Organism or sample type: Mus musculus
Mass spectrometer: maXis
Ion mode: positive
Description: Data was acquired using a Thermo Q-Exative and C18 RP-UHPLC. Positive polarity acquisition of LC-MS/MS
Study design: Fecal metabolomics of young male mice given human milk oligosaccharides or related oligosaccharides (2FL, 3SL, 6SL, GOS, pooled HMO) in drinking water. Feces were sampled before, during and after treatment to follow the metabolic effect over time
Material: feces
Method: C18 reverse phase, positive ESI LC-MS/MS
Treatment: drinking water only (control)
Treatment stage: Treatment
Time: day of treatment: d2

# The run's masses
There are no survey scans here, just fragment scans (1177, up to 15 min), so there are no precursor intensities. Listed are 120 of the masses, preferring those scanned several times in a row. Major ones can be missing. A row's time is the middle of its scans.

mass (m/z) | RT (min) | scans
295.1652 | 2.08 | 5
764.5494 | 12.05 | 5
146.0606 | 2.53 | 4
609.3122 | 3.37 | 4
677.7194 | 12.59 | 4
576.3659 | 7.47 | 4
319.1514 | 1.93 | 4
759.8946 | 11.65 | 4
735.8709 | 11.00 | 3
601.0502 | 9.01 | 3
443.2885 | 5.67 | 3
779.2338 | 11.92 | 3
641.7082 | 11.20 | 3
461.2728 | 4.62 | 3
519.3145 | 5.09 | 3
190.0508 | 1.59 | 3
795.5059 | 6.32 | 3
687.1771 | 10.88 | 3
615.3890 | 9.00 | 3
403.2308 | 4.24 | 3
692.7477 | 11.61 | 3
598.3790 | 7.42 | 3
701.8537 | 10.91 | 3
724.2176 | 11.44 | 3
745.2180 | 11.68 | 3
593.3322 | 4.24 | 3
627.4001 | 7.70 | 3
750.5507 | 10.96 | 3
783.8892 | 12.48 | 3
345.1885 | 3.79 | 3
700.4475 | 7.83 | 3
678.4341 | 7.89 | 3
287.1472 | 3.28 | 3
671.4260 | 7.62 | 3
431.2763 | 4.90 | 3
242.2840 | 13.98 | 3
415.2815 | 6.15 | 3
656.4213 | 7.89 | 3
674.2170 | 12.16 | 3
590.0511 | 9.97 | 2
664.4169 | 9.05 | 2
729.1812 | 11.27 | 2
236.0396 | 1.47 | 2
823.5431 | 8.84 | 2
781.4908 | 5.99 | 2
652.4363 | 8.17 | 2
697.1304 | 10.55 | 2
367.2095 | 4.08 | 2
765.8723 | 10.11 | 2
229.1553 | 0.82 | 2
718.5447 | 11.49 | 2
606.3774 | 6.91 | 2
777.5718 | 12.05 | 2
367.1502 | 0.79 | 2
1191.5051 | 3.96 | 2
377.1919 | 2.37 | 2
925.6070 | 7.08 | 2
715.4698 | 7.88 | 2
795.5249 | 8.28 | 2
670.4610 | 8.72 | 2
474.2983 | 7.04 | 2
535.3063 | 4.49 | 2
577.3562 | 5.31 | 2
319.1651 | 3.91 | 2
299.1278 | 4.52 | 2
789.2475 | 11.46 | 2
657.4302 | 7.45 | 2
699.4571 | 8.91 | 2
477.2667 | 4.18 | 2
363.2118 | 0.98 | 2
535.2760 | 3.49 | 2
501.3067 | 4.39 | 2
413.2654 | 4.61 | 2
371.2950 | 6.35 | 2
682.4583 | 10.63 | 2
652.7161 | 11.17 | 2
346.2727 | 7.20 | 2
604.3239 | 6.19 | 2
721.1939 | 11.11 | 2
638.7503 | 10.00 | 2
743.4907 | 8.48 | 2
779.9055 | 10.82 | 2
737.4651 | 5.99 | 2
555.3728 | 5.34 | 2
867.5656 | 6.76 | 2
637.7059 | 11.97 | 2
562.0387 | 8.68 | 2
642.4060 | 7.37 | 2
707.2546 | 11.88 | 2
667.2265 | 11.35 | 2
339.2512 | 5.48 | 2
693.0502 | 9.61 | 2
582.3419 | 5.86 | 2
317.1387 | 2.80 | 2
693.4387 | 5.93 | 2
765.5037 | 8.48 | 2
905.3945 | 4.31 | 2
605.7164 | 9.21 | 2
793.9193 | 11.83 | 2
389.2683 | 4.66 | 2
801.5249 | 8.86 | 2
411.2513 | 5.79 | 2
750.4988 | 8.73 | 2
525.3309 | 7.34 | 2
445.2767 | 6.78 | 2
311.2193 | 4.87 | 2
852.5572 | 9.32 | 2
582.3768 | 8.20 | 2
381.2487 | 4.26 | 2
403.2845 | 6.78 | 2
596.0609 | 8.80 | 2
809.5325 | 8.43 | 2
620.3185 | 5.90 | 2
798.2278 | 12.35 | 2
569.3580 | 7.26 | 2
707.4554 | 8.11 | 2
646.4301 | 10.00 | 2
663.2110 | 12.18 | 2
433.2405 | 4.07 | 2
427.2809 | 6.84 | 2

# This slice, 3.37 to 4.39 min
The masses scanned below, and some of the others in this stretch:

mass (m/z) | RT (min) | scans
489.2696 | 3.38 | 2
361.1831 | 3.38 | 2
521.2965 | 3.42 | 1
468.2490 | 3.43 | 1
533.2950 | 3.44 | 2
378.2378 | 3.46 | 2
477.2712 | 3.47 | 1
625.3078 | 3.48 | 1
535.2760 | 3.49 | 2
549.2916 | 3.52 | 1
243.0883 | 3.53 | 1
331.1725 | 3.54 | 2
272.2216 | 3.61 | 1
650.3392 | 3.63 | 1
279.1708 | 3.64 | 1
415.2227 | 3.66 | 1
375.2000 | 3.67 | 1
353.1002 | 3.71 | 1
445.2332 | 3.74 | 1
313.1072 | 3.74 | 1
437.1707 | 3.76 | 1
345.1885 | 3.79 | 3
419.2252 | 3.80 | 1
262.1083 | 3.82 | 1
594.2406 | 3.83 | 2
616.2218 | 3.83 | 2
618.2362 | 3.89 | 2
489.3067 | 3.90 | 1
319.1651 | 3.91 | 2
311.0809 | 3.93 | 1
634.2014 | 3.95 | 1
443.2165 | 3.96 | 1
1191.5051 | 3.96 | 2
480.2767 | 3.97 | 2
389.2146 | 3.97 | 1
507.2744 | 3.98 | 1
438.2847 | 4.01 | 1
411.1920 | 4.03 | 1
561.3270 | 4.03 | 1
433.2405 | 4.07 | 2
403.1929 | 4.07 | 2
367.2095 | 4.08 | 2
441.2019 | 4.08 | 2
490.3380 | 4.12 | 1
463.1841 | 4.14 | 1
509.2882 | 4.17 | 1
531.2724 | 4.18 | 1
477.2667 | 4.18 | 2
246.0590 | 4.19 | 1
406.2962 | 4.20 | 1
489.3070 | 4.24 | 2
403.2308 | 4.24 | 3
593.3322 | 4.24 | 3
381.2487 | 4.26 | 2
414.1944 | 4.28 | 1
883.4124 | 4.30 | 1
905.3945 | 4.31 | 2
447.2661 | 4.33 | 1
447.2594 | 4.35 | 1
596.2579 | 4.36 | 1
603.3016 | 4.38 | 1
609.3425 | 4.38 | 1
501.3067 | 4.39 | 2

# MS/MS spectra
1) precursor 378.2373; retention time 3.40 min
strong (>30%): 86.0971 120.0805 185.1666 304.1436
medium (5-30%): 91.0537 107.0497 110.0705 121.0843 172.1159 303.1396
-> C20H32N3O4+; most likely C20H31N3O4 as [M+H]+. No structure assigned. A better scan would help confirm this.
Annotated peaks:
86.0971: C5H12N+
91.0537: C7H7+
107.0497: C7H7O+
110.0705: C5H8N3+
120.0805: C8H10N+
304.1436: C16H20N2O4+•
Candidates for C20H31N3O4 [M+H]+, with the chance of each:
0.06 Phe-Leu-Val, CC(C)CC(NC(=O)C(N)Cc1ccccc1)C(=O)NC(C(=O)O)C(C)C
0.04 Ile-Phe-Val, CCC(C)C(N)C(=O)NC(Cc1ccccc1)C(=O)NC(C(=O)O)C(C)C
0.03 Phe-Ile-Val, CCC(C)C(NC(=O)C(N)Cc1ccccc1)C(=O)NC(C(=O)O)C(C)C
0.03 Leu-Phe-Val, CC(C)CC(N)C(=O)NC(Cc1ccccc1)C(=O)NC(C(=O)O)C(C)C
0.84 other

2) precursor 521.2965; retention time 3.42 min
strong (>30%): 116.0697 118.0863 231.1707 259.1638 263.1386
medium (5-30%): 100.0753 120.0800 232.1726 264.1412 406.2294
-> Tentative composition C26H41N4O7+.
Annotated peaks:
100.0753: C5H10NO+
118.0863: C5H12NO2+
120.0800: C8H10N+
231.1707: C11H23N2O3+
259.1638: C12H23N2O4+
263.1386: C14H19N2O3+

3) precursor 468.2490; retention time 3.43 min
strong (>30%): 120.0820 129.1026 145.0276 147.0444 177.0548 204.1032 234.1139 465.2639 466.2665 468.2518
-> Tentative composition C26H34N3O5+.
Annotated peaks:
120.0820: C8H10N+
129.1026: C6H13N2O+
147.0444: C9H7O2+
177.0548: C10H9O3+
204.1032: C12H14NO2+
234.1139: C13H16NO3+
468.2518: precursor
Candidates for C26H33N3O5 [M+H]+, with the chance of each:
0.05 COc1cc(C=CC(=O)N(CCCN)CCCCNC(=O)C=Cc2ccc(O)cc2)ccc1O
0.04 COc1cc(C=CC(=O)NCCCNCCCCNC(=O)C=Cc2ccc(O)cc2)ccc1O
0.03 COc1cc(C=CC(=O)NCCCCNCCCNC(=O)C=Cc2ccc(O)cc2)ccc1O
0.88 other

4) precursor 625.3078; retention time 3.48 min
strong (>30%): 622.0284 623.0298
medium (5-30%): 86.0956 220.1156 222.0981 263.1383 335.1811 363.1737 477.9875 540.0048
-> C29H45N4O11+; most likely C29H44N4O11 as [M+H]+. No structure assigned. Some main peaks are unassigned, so the spectrum may be mixed.

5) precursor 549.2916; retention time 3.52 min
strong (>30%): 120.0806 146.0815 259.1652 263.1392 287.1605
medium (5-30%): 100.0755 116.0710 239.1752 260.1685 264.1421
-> Tentative composition C27H41N4O8+.
Annotated peaks:
100.0755: C5H10NO+
116.0710: C5H10NO2+
120.0806: C8H10N+
146.0815: C6H12NO3+
239.1752: C13H23N2O2+
259.1652: C12H23N2O4+
263.1392: C14H19N2O3+
287.1605: C13H23N2O5+

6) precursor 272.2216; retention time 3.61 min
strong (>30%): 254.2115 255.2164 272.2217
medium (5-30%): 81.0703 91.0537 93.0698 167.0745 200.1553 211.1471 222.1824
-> C15H30NO3+; most likely C15H29NO3 as [M+H]+. No structure assigned. Some main peaks are unassigned, so the spectrum may be mixed.

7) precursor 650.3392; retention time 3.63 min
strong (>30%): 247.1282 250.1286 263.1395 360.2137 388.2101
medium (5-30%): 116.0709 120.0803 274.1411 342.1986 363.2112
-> C31H48N5O10+; most likely C31H47N5O10 as [M+H]+. No structure assigned. Class: Carboxylic acids and derivatives.
Annotated peaks:
116.0709: C5H10NO2+
120.0803: C8H10N+
247.1282: C10H19N2O5+
263.1395: C14H19N2O3+
274.1411: C11H20N3O5+
360.2137: C16H30N3O6+

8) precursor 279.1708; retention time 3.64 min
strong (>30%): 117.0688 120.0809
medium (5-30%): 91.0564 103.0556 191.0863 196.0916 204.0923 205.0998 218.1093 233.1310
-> The ion is C15H23N2O3+. A better scan would help confirm this.

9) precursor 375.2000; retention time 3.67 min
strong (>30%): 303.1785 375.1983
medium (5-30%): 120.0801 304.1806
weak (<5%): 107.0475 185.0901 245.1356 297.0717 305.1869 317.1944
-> C16H32NaO8+; most likely C16H32O8 as [M+Na]+. No structure assigned. A better scan would help confirm this.
Candidates for C16H32O8 [M+Na]+, with the chance of each:
0.09 CCCOCCOCCOCCOCCOCCOCCC(=O)O
0.04 CC(C)OCCOCCOCCOCCOCCOCCC(=O)O
0.87 other

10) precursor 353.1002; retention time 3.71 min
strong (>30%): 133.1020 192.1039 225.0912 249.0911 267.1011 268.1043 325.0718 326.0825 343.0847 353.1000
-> Tentative composition C18H18NaO6+.

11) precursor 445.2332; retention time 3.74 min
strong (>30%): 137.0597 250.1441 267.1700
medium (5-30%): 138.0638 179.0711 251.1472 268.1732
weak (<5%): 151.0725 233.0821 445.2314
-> Tentatively JBIR-94, COc1cc(CCC(=O)NCCCCNC(=O)CCc2ccc(O)c(OC)c2)ccc1O (C24H32N2O6, [M+H]+).
Annotated peaks:
137.0597: C8H9O2+
179.0711: C10H11O3+
250.1441: C14H20NO3+
267.1700: C14H23N2O3+
445.2314: precursor
Candidates for C24H32N2O6 [M+H]+, with the chance of each:
0.65 JBIR-94, COc1cc(CCC(=O)NCCCCNC(=O)CCc2ccc(O)c(OC)c2)ccc1O
0.35 other

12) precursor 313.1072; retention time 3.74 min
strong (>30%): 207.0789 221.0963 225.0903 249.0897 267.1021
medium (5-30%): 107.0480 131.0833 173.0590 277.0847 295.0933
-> Tentative composition C18H17O5+. This ion alone may not settle the call.
Annotated peaks:
173.0590: C11H9O2+
221.0963: C16H13O+
225.0903: C15H13O2+
249.0897: C17H13O2+
267.1021: C17H15O3+
277.0847: C18H13O3+

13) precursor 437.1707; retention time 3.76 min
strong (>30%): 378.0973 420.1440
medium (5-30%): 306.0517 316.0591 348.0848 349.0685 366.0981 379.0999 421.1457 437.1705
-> Mass differences fit NH3 to 420.1440, C3H9N to 378.0973. Candidate ion formulas, none certain: C16H29N4O8S+ 0.26. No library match.

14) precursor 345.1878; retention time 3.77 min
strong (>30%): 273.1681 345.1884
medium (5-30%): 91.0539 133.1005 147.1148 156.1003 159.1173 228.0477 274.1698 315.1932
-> C15H30NaO7+; most likely C15H30O7 as [M+Na]+. No structure assigned. A better scan would help confirm this.
Annotated peaks:
91.0539: C7H7+
133.1005: C10H13+
159.1173: C12H15+
345.1884: precursor
Candidates for C15H30O7 [M+Na]+, with the chance of each:
0.20 CC(O)COC(C)COC(C)COC(C)COCCC(=O)O
0.11 CC(O)COC(C)COC(C)COC(C)COC(C)C(=O)O (in silico)
0.06 CCCCOCCOCCOCCOCCOCCC(=O)O
0.63 other

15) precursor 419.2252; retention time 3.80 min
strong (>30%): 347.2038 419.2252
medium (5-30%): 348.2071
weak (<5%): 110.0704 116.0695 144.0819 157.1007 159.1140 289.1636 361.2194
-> C18H36NaO9+; most likely C18H36O9 as [M+Na]+. No structure assigned. Class: Carboxylic acids and derivatives.
Annotated peaks:
347.2038: C15H32NaO7+
419.2252: precursor
Candidates for C18H36O9 [M+Na]+, with the chance of each:
0.06 CCCOCCOCCOCCOCCOCCOCCOCCC(=O)O
0.04 O=C(O)CCOCCCOCCCOCCCOCCCOCC(O)CO (in silico)
0.04 CC(C)OCCOCCOCCOCCOCCOCCOCCC(=O)O
0.03 COCCOCCOCCOCCOCCCOCCCOCCC(=O)O (in silico)
0.83 other

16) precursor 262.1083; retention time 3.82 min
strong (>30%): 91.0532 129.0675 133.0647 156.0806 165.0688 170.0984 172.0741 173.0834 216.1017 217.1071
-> The ion is C14H16NO4+. A better scan would help confirm this. Some main peaks are unassigned, so the spectrum may be mixed.

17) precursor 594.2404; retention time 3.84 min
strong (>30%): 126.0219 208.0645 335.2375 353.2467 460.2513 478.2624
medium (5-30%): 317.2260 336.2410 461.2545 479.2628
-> C26H44NO10S2+; most likely C26H43NO10S2 as [M+H]+. No structure assigned.
Annotated peaks:
126.0219: C2H8NO3S+
208.0645: C7H14NO4S+
317.2260: C24H29+
335.2375: C24H31O+
353.2467: C24H33O2+
460.2513: C23H40O7S+•
478.2624: C22H40NO10+
Candidates for C26H43NO10S2 [M+H]+, with the chance of each:
0.04 CC(CCC(=O)NCCS(=O)(=O)O)C1CCC2C3C(=O)CC4CC(OS(=O)(=O)O)CCC4(C)C3CC(O)C12C (in silico)
0.03 CC(CCC(=O)NCCS(=O)(=O)O)C1CCC2C3C(OS(=O)(=O)O)CC4CC(=O)CCC4(C)C3CC(O)C12C (in silico)
0.03 CC(CCC(=O)NCCS(=O)(=O)O)C1CCC2C3C(O)CC4CC(=O)CCC4(C)C3CC(OS(=O)(=O)O)C12C (in silico)
0.90 other

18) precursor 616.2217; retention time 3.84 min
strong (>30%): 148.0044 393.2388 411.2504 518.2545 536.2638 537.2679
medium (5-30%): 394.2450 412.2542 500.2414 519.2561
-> Appears at about the same time as scan 17, and the two masses fit one molecule, C26H43NO10S2, as [M+H]+ there and [M+Na]+ here. The ion is then C26H43NNaO10S2+.
Annotated peaks:
148.0044: C2H7NNaO3S+
411.2504: C24H36NaO4+
518.2545: C26H41NNaO6S+
536.2638: C26H43NNaO7S+
Candidates for C26H43NO10S2 [M+Na]+, with the chance of each:
0.07 CC(CCC(=O)NCCS(=O)(=O)O)C1CCC2C3C(=O)CC4CC(OS(=O)(=O)O)CCC4(C)C3CC(O)C12C (in silico)
0.04 CC(CCC(=O)NCCS(=O)(=O)O)C1CCC2C3C(OS(=O)(=O)O)CC4CC(=O)CCC4(C)C3CC(O)C12C (in silico)
0.89 other

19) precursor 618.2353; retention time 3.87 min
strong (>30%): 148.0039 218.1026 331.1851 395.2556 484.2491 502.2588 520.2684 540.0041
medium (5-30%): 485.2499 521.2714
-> C26H45NNaO10S2+; most likely C26H45NO10S2 as [M+Na]+. No structure assigned.
Candidates for C26H45NO10S2 [M+Na]+, with the chance of each:
0.08 3-Sulfocholyltaurine, CC(CCC(=O)NCCS(=O)(=O)O)C1CCC2C3C(O)CC4CC(OS(=O)(=O)O)CCC4(C)C3CC(O)C12C
0.03 CC(CCC(=O)NCCS(=O)(=O)O)C1CCC2C3C(OS(=O)(=O)O)CC4CC(O)CCC4(C)C3CC(O)C12C
0.89 other

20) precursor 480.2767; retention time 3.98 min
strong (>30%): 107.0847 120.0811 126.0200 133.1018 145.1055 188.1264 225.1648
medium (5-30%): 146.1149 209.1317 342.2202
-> Tentative composition C26H42NO5S+. Class: Steroids and steroid derivatives.
Annotated peaks:
107.0847: C8H11+
120.0811: C8H10N+
133.1018: C10H13+
145.1055: C8H17S+
209.1317: C16H17+
225.1648: C17H21+
342.2202: C25H28N+

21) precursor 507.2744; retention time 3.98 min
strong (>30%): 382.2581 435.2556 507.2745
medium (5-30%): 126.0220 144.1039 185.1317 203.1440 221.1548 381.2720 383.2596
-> Tentative composition C23H43N2O8S+.
Annotated peaks:
126.0220: C2H8NO3S+
185.1317: C14H17+
203.1440: C14H19O+
221.1548: C14H21O2+
382.2581: C21H36NO5+
435.2556: C20H39N2O6S+
507.2745: precursor

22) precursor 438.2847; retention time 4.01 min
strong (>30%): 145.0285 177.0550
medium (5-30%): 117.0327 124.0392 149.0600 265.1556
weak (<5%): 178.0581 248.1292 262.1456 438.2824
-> C24H40NO6+; most likely C24H36O6 as [M+NH4]+. No structure assigned. Class: Cinnamic acids and derivatives.
Annotated peaks:
117.0327: C8H5O+
145.0285: C9H5O2+
149.0600: C9H9O2+
177.0550: C10H9O3+
Candidates for C24H36O6 [M+NH4]+, with the chance of each:
0.15 COc1cc(C=CC(=O)OCCCCCCCCCCCCCC(=O)O)ccc1O (in silico)
0.85 other

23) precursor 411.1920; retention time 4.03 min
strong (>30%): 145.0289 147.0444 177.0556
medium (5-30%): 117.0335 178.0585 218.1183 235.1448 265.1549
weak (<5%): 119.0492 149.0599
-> [M+H]+ of C23H26N2O5, probably COc1cc(C=CC(=O)NCCCCNC(=O)C=Cc2ccc(O)cc2)ccc1O.
Annotated peaks:
117.0335: C8H5O+
119.0492: C8H7O+ from *C=Cc1ccc(O)cc1
145.0289: C9H5O2+
147.0444: C9H7O2+ coumaroyl acylium
149.0599: C9H9O2+
177.0556: C10H9O3+ feruloyl acylium
218.1183: C13H16NO2+ from *CCCCNC(=O)C=Cc1ccc(O)cc1
235.1448: C13H19N2O2+ from *NCCCCNC(=O)C=Cc1ccc(O)cc1
265.1549: C14H21N2O3+
Candidates for C23H26N2O5 [M+H]+, with the chance of each:
0.73 COc1cc(C=CC(=O)NCCCCNC(=O)C=Cc2ccc(O)cc2)ccc1O
0.04 Coumaroyl feruloylputrescine, COc1cc(C=CC(=O)N(CCCCN)C(=O)C=Cc2ccc(O)cc2)ccc1O
0.23 other

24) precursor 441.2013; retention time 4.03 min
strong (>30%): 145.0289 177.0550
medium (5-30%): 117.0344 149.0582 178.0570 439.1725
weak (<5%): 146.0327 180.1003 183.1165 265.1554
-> [M+H]+ of C24H28N2O6, probably Diferuloyl putrescine, COc1cc(C=CC(=O)NCCCCNC(=O)C=Cc2ccc(O)c(OC)c2)ccc1O. Class: Cinnamic acids and derivatives.
Annotated peaks:
117.0344: C8H5O+
145.0289: C9H5O2+
177.0550: C10H9O3+ feruloyl acylium
183.1165: C14H15+
265.1554: C14H21N2O3+ from *NCCCCNC(=O)C=Cc1ccc(O)c(OC)c1
Candidates for C24H28N2O6 [M+H]+, with the chance of each:
0.80 Diferuloyl putrescine, COc1cc(C=CC(=O)NCCCCNC(=O)C=Cc2ccc(O)c(OC)c2)ccc1O
0.20 other

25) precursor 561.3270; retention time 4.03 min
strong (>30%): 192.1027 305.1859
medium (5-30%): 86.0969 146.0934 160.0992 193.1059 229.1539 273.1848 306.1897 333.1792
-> Tentative composition C29H45N4O7+.
Annotated peaks:
86.0969: C5H12N+
146.0934: C5H12N3O2+
192.1027: C11H14NO2+
229.1539: C11H21N2O3+
273.1848: C18H25O2+
305.1859: C17H25N2O3+

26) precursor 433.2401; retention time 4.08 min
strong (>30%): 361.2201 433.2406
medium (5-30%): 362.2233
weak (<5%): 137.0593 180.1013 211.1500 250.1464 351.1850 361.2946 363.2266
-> Tentative composition C19H38NaO9+.
Candidates for C19H38O9 [M+Na]+, with the chance of each:
0.22 CCCCOCCOCCOCCOCCOCCOCCOCCC(=O)O
0.78 other

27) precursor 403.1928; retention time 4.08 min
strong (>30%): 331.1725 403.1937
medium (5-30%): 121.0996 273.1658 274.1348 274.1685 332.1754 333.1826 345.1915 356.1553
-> C17H32NaO9+; most likely C17H32O9 as [M+Na]+. No structure assigned. A better scan would help confirm this.
Annotated peaks:
273.1658: C12H26NaO5+
331.1725: C14H28NaO7+
345.1915: C17H29O7+
403.1937: precursor
Candidates for C17H32O9 [M+Na]+, with the chance of each:
0.17 C=CCOCCOCCOCCOCCOCCOCCOCC(=O)O
0.11 C=COCCOCCOCCOCCOCCOCCOCCC(=O)O
0.03 C=CC(=O)OCCOCCOCCOCCOCCOCCOCCO
0.69 other

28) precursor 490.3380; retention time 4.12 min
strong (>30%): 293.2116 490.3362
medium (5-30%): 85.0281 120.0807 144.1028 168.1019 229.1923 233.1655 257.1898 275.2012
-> Small ions: 144.1028 C7H14NO2+, 120.0807 C8H10N+, 85.0281 C4H5O2+. Commonly read as 120.0807 (phenylalanine immonium), though other structures fit. No formula scored well. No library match.

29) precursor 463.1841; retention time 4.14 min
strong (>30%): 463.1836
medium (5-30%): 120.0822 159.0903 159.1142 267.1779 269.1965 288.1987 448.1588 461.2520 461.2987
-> Appears at about the same time as scan 24, and together they fit one molecule, C24H28N2O6, as [M+H]+ there and [M+Na]+ here. The ion is then C24H28N2NaO6+.
Annotated peaks:
159.0903: C8H12N2Na+
448.1588: C23H25N2NaO6+•
463.1836: precursor

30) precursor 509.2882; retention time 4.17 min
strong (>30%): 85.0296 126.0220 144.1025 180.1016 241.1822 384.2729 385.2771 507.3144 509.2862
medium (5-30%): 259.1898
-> Small ions: 144.1025 C7H14NO2+, 85.0296 C4H5O2+. No formula scored well. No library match.

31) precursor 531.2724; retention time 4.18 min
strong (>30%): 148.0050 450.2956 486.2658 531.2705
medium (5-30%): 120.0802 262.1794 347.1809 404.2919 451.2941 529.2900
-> No formula scored well. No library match.

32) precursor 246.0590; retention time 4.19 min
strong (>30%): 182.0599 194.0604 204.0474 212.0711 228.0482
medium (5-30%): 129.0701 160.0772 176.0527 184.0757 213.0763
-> C13H12NO2S+; most likely C13H11NO2S as [M+H]+. No structure assigned.
Annotated peaks:
129.0701: C10H9+
176.0527: C10H10NS+
182.0599: C12H8NO+
184.0757: C12H10NO+
194.0604: C13H8NO+
204.0474: C11H10NOS+
212.0711: C13H10NO2+
228.0482: C13H10NOS+

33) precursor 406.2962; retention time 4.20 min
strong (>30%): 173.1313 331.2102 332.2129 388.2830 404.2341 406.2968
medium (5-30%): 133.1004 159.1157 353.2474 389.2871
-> The ion is C24H40NO4+. A better scan would help confirm this. Some main peaks are unassigned, so the spectrum may be mixed.

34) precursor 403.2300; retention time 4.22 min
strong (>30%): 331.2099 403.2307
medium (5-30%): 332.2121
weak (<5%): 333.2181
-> C18H36NaO8+; most likely C18H36O8 as [M+Na]+. No structure assigned.
Candidates for C18H36O8 [M+Na]+, with the chance of each:
0.24 CCC(C)COCCOCCOCCOCCOCCOCCC(=O)O
0.23 CC(O)COC(C)COC(C)COC(C)COC(C)COCCC(=O)O
0.04 CCCCCOCCOCCOCCOCCOCCOCCC(=O)O
0.49 other

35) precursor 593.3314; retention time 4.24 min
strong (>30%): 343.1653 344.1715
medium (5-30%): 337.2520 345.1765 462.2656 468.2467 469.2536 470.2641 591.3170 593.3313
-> C33H45N4O6+; most likely C33H44N4O6 as [M+H]+. No structure assigned.
Annotated peaks:
337.2520: C24H33O+
343.1653: C19H23N2O4+
462.2656: C29H36NO4+
468.2467: C26H34N3O5+
470.2641: C26H36N3O5+
593.3313: precursor
Candidates for C33H44N4O6 [M+H]+, with the chance of each:
0.12 CCC1=C(C)C(=O)NC1CC1=NC(=Cc2[nH]c(CC3NC(=O)C(CC)C3C)c(C)c2CCC(=O)O)C(CCC(=O)O)=C1C (in silico)
0.04 CCC=C(C)C(Cc1[nH]c(C=C2N=C(CC3NC(=O)C(C)=C3CC)C(C)=C2CCC(=O)O)c(CCC(=O)O)c1C)NC=O
0.84 other

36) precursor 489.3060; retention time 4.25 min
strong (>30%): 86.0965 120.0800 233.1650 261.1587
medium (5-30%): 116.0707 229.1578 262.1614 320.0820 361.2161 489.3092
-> Tentative composition C26H41N4O5+.
Annotated peaks:
86.0965: C5H12N+
116.0707: C5H10NO2+
120.0800: C8H10N+
233.1650: C14H21N2O+
261.1587: C15H21N2O2+

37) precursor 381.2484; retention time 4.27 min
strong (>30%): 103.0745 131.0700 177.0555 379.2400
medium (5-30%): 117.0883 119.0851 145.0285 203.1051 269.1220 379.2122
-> Comes out with scan 34, and the two masses fit one molecule, C18H36O8, as [M+Na]+ there and [M+H]+ here. Going by this scan only: Small ions: 119.0851 C9H11+. No formula scored well. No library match.

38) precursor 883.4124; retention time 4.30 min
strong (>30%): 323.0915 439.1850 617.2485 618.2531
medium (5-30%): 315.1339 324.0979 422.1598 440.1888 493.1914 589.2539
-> Tentatively Velpatasvir, COCC1CC(c2ncc(-c3ccc4c(c3)COc3cc5c(ccc6nc(C7CCC(C)N7C(=O)C(NC(=O)OC)C(C)C)[nH]c65)cc3-4)[nH]2)N(C(=O)C(NC(=O)OC)c2ccccc2)C1 (C49H54N8O8, [M+H]+). Class: Naphthopyrans. This ion alone may not settle the call.

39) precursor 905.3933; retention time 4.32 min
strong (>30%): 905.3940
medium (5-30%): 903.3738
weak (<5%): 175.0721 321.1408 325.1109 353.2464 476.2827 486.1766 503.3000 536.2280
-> Appears at about the same time as scan 38, and the two masses fit one molecule, C49H54N8O8, as [M+H]+ there and [M+Na]+ here. So this ion is probably C49H54N8NaO8+.

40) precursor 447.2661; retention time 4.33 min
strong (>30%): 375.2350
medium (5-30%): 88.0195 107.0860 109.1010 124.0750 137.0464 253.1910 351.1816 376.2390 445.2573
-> Small ions: 109.1010 C8H13+, 107.0860 C8H11+. No formula scored well. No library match.

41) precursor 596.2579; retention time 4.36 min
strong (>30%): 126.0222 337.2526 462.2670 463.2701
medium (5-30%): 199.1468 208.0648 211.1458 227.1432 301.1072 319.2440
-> [M+H]+ of C26H45NO10S2; a weak lead is 3-Sulfocholyltaurine, CC(CCC(=O)NCCS(=O)(=O)O)C1CCC2C3C(O)CC4CC(OS(=O)(=O)O)CCC4(C)C3CC(O)C12C or something close to it. Class: Steroids and steroid derivatives.
Annotated peaks:
126.0222: C2H8NO3S+
208.0648: C7H14NO4S+
227.1432: C16H19O+
337.2526: C24H33O+
462.2670: C22H40NO9+
Candidates for C26H45NO10S2 [M+H]+, with the chance of each:
0.40 3-Sulfocholyltaurine, CC(CCC(=O)NCCS(=O)(=O)O)C1CCC2C3C(O)CC4CC(OS(=O)(=O)O)CCC4(C)C3CC(O)C12C
0.13 CC(CCC(=O)NCCS(=O)(=O)O)C1CCC2C3C(OS(=O)(=O)O)CC4CC(O)CCC4(C)C3CC(O)C12C
0.06 CC(CCC(=O)NCCS(=O)(=O)O)C1CCC2C3C(OS(=O)(=O)O)C(O)C4CC(O)CCC4(C)C3CCC12C
0.41 other

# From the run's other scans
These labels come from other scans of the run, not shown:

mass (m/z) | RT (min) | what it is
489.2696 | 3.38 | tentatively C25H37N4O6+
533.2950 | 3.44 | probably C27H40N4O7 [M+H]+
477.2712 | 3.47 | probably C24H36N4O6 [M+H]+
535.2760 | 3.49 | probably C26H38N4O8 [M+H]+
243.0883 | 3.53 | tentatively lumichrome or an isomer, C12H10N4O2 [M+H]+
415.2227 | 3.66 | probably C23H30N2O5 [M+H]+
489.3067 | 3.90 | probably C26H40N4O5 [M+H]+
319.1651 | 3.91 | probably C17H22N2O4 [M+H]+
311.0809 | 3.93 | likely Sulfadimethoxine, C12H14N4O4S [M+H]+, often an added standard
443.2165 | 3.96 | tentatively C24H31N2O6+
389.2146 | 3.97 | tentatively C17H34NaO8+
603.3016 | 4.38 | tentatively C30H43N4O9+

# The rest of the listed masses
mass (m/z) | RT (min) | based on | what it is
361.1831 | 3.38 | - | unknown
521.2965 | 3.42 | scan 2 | tentatively C26H41N4O7+
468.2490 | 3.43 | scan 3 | tentatively C26H34N3O5+
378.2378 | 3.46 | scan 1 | probably C20H31N3O4 [M+H]+
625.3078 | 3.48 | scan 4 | probably C29H44N4O11 [M+H]+ (the spectrum may be mixed)
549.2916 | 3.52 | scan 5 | tentatively C27H41N4O8+
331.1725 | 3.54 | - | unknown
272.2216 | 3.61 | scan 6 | probably C15H29NO3 [M+H]+ (the spectrum may be mixed)
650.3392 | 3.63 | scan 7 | probably C31H47N5O10 [M+H]+
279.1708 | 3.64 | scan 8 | probably C15H23N2O3+
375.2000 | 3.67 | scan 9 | probably C16H32O8 [M+Na]+
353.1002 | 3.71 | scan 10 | tentatively C18H18NaO6+
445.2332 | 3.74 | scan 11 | tentatively JBIR-94, C24H32N2O6 [M+H]+
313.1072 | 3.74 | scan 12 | tentatively C18H17O5+
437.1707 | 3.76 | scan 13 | unknown
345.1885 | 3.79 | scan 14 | probably C15H30O7 [M+Na]+
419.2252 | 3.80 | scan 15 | probably C18H36O9 [M+Na]+
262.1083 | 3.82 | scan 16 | probably C14H16NO4+ (the spectrum may be mixed)
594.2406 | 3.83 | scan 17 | probably C26H43NO10S2 [M+H]+
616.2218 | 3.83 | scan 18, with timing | probably [M+Na]+ of the molecule that gives 594.2406 (C26H43NO10S2)
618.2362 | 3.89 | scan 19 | probably C26H45NO10S2 [M+Na]+
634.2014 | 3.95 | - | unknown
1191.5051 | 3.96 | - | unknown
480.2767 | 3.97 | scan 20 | tentatively C26H42NO5S+
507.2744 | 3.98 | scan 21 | tentatively C23H43N2O8S+
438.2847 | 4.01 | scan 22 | probably C24H36O6 [M+NH4]+
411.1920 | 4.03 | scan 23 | likely COc1cc(C=CC(=O)NCCCCNC(=O)C=Cc2ccc(O)cc2)ccc1O, C23H26N2O5 [M+H]+
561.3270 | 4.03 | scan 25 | tentatively C29H45N4O7+
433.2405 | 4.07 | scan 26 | tentatively C19H38NaO9+
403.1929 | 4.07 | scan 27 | probably C17H32O9 [M+Na]+
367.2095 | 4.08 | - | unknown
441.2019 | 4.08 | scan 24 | likely Diferuloyl putrescine, C24H28N2O6 [M+H]+
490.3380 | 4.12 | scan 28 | unknown
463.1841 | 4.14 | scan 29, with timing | probably [M+Na]+ of the molecule that gives 441.2019 (likely Diferuloyl putrescine)
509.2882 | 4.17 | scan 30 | unknown
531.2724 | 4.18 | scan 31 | unknown
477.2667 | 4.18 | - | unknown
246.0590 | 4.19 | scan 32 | probably C13H11NO2S [M+H]+
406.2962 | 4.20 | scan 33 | probably C24H40NO4+ (the spectrum may be mixed)
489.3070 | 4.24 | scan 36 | tentatively C26H41N4O5+
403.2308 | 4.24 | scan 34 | probably C18H36O8 [M+Na]+, in a PEG-type series, so probably a contaminant
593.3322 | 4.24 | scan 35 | probably C33H44N4O6 [M+H]+
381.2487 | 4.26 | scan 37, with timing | probably [M+H]+ of the molecule that gives 403.2308 (C18H36O8), in a PEG-type series, so probably a contaminant
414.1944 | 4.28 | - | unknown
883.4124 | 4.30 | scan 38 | tentatively Velpatasvir, C49H54N8O8 [M+H]+
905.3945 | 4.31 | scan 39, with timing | probably [M+Na]+ of the molecule that gives 883.4124 (tentatively Velpatasvir)
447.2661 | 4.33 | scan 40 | unknown
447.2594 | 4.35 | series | probably a PEG-type polymer or detergent, one of a series with steps of C2H4O
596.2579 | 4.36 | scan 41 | tentatively 3-Sulfocholyltaurine or an isomer, C26H45NO10S2 [M+H]+
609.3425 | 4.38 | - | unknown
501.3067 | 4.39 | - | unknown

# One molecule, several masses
- At 3.83 min, 2 masses probably come from one molecule, C26H43NO10S2: 594.2406 [M+H]+ and 616.2218 [M+Na]+.
- At 4.08 min, 2 masses probably come from one molecule, likely Diferuloyl putrescine (C24H28N2O6): 441.2019 [M+H]+ and 463.1841 [M+Na]+.
- At 4.24 min, 2 masses probably come from one molecule, C18H36O8, in a PEG-type series, so probably a contaminant: 403.2308 [M+Na]+ and 381.2487 [M+H]+.
- At 4.30 min, 2 masses probably come from one molecule, tentatively Velpatasvir (C49H54N8O8): 883.4124 [M+H]+ and 905.3945 [M+Na]+.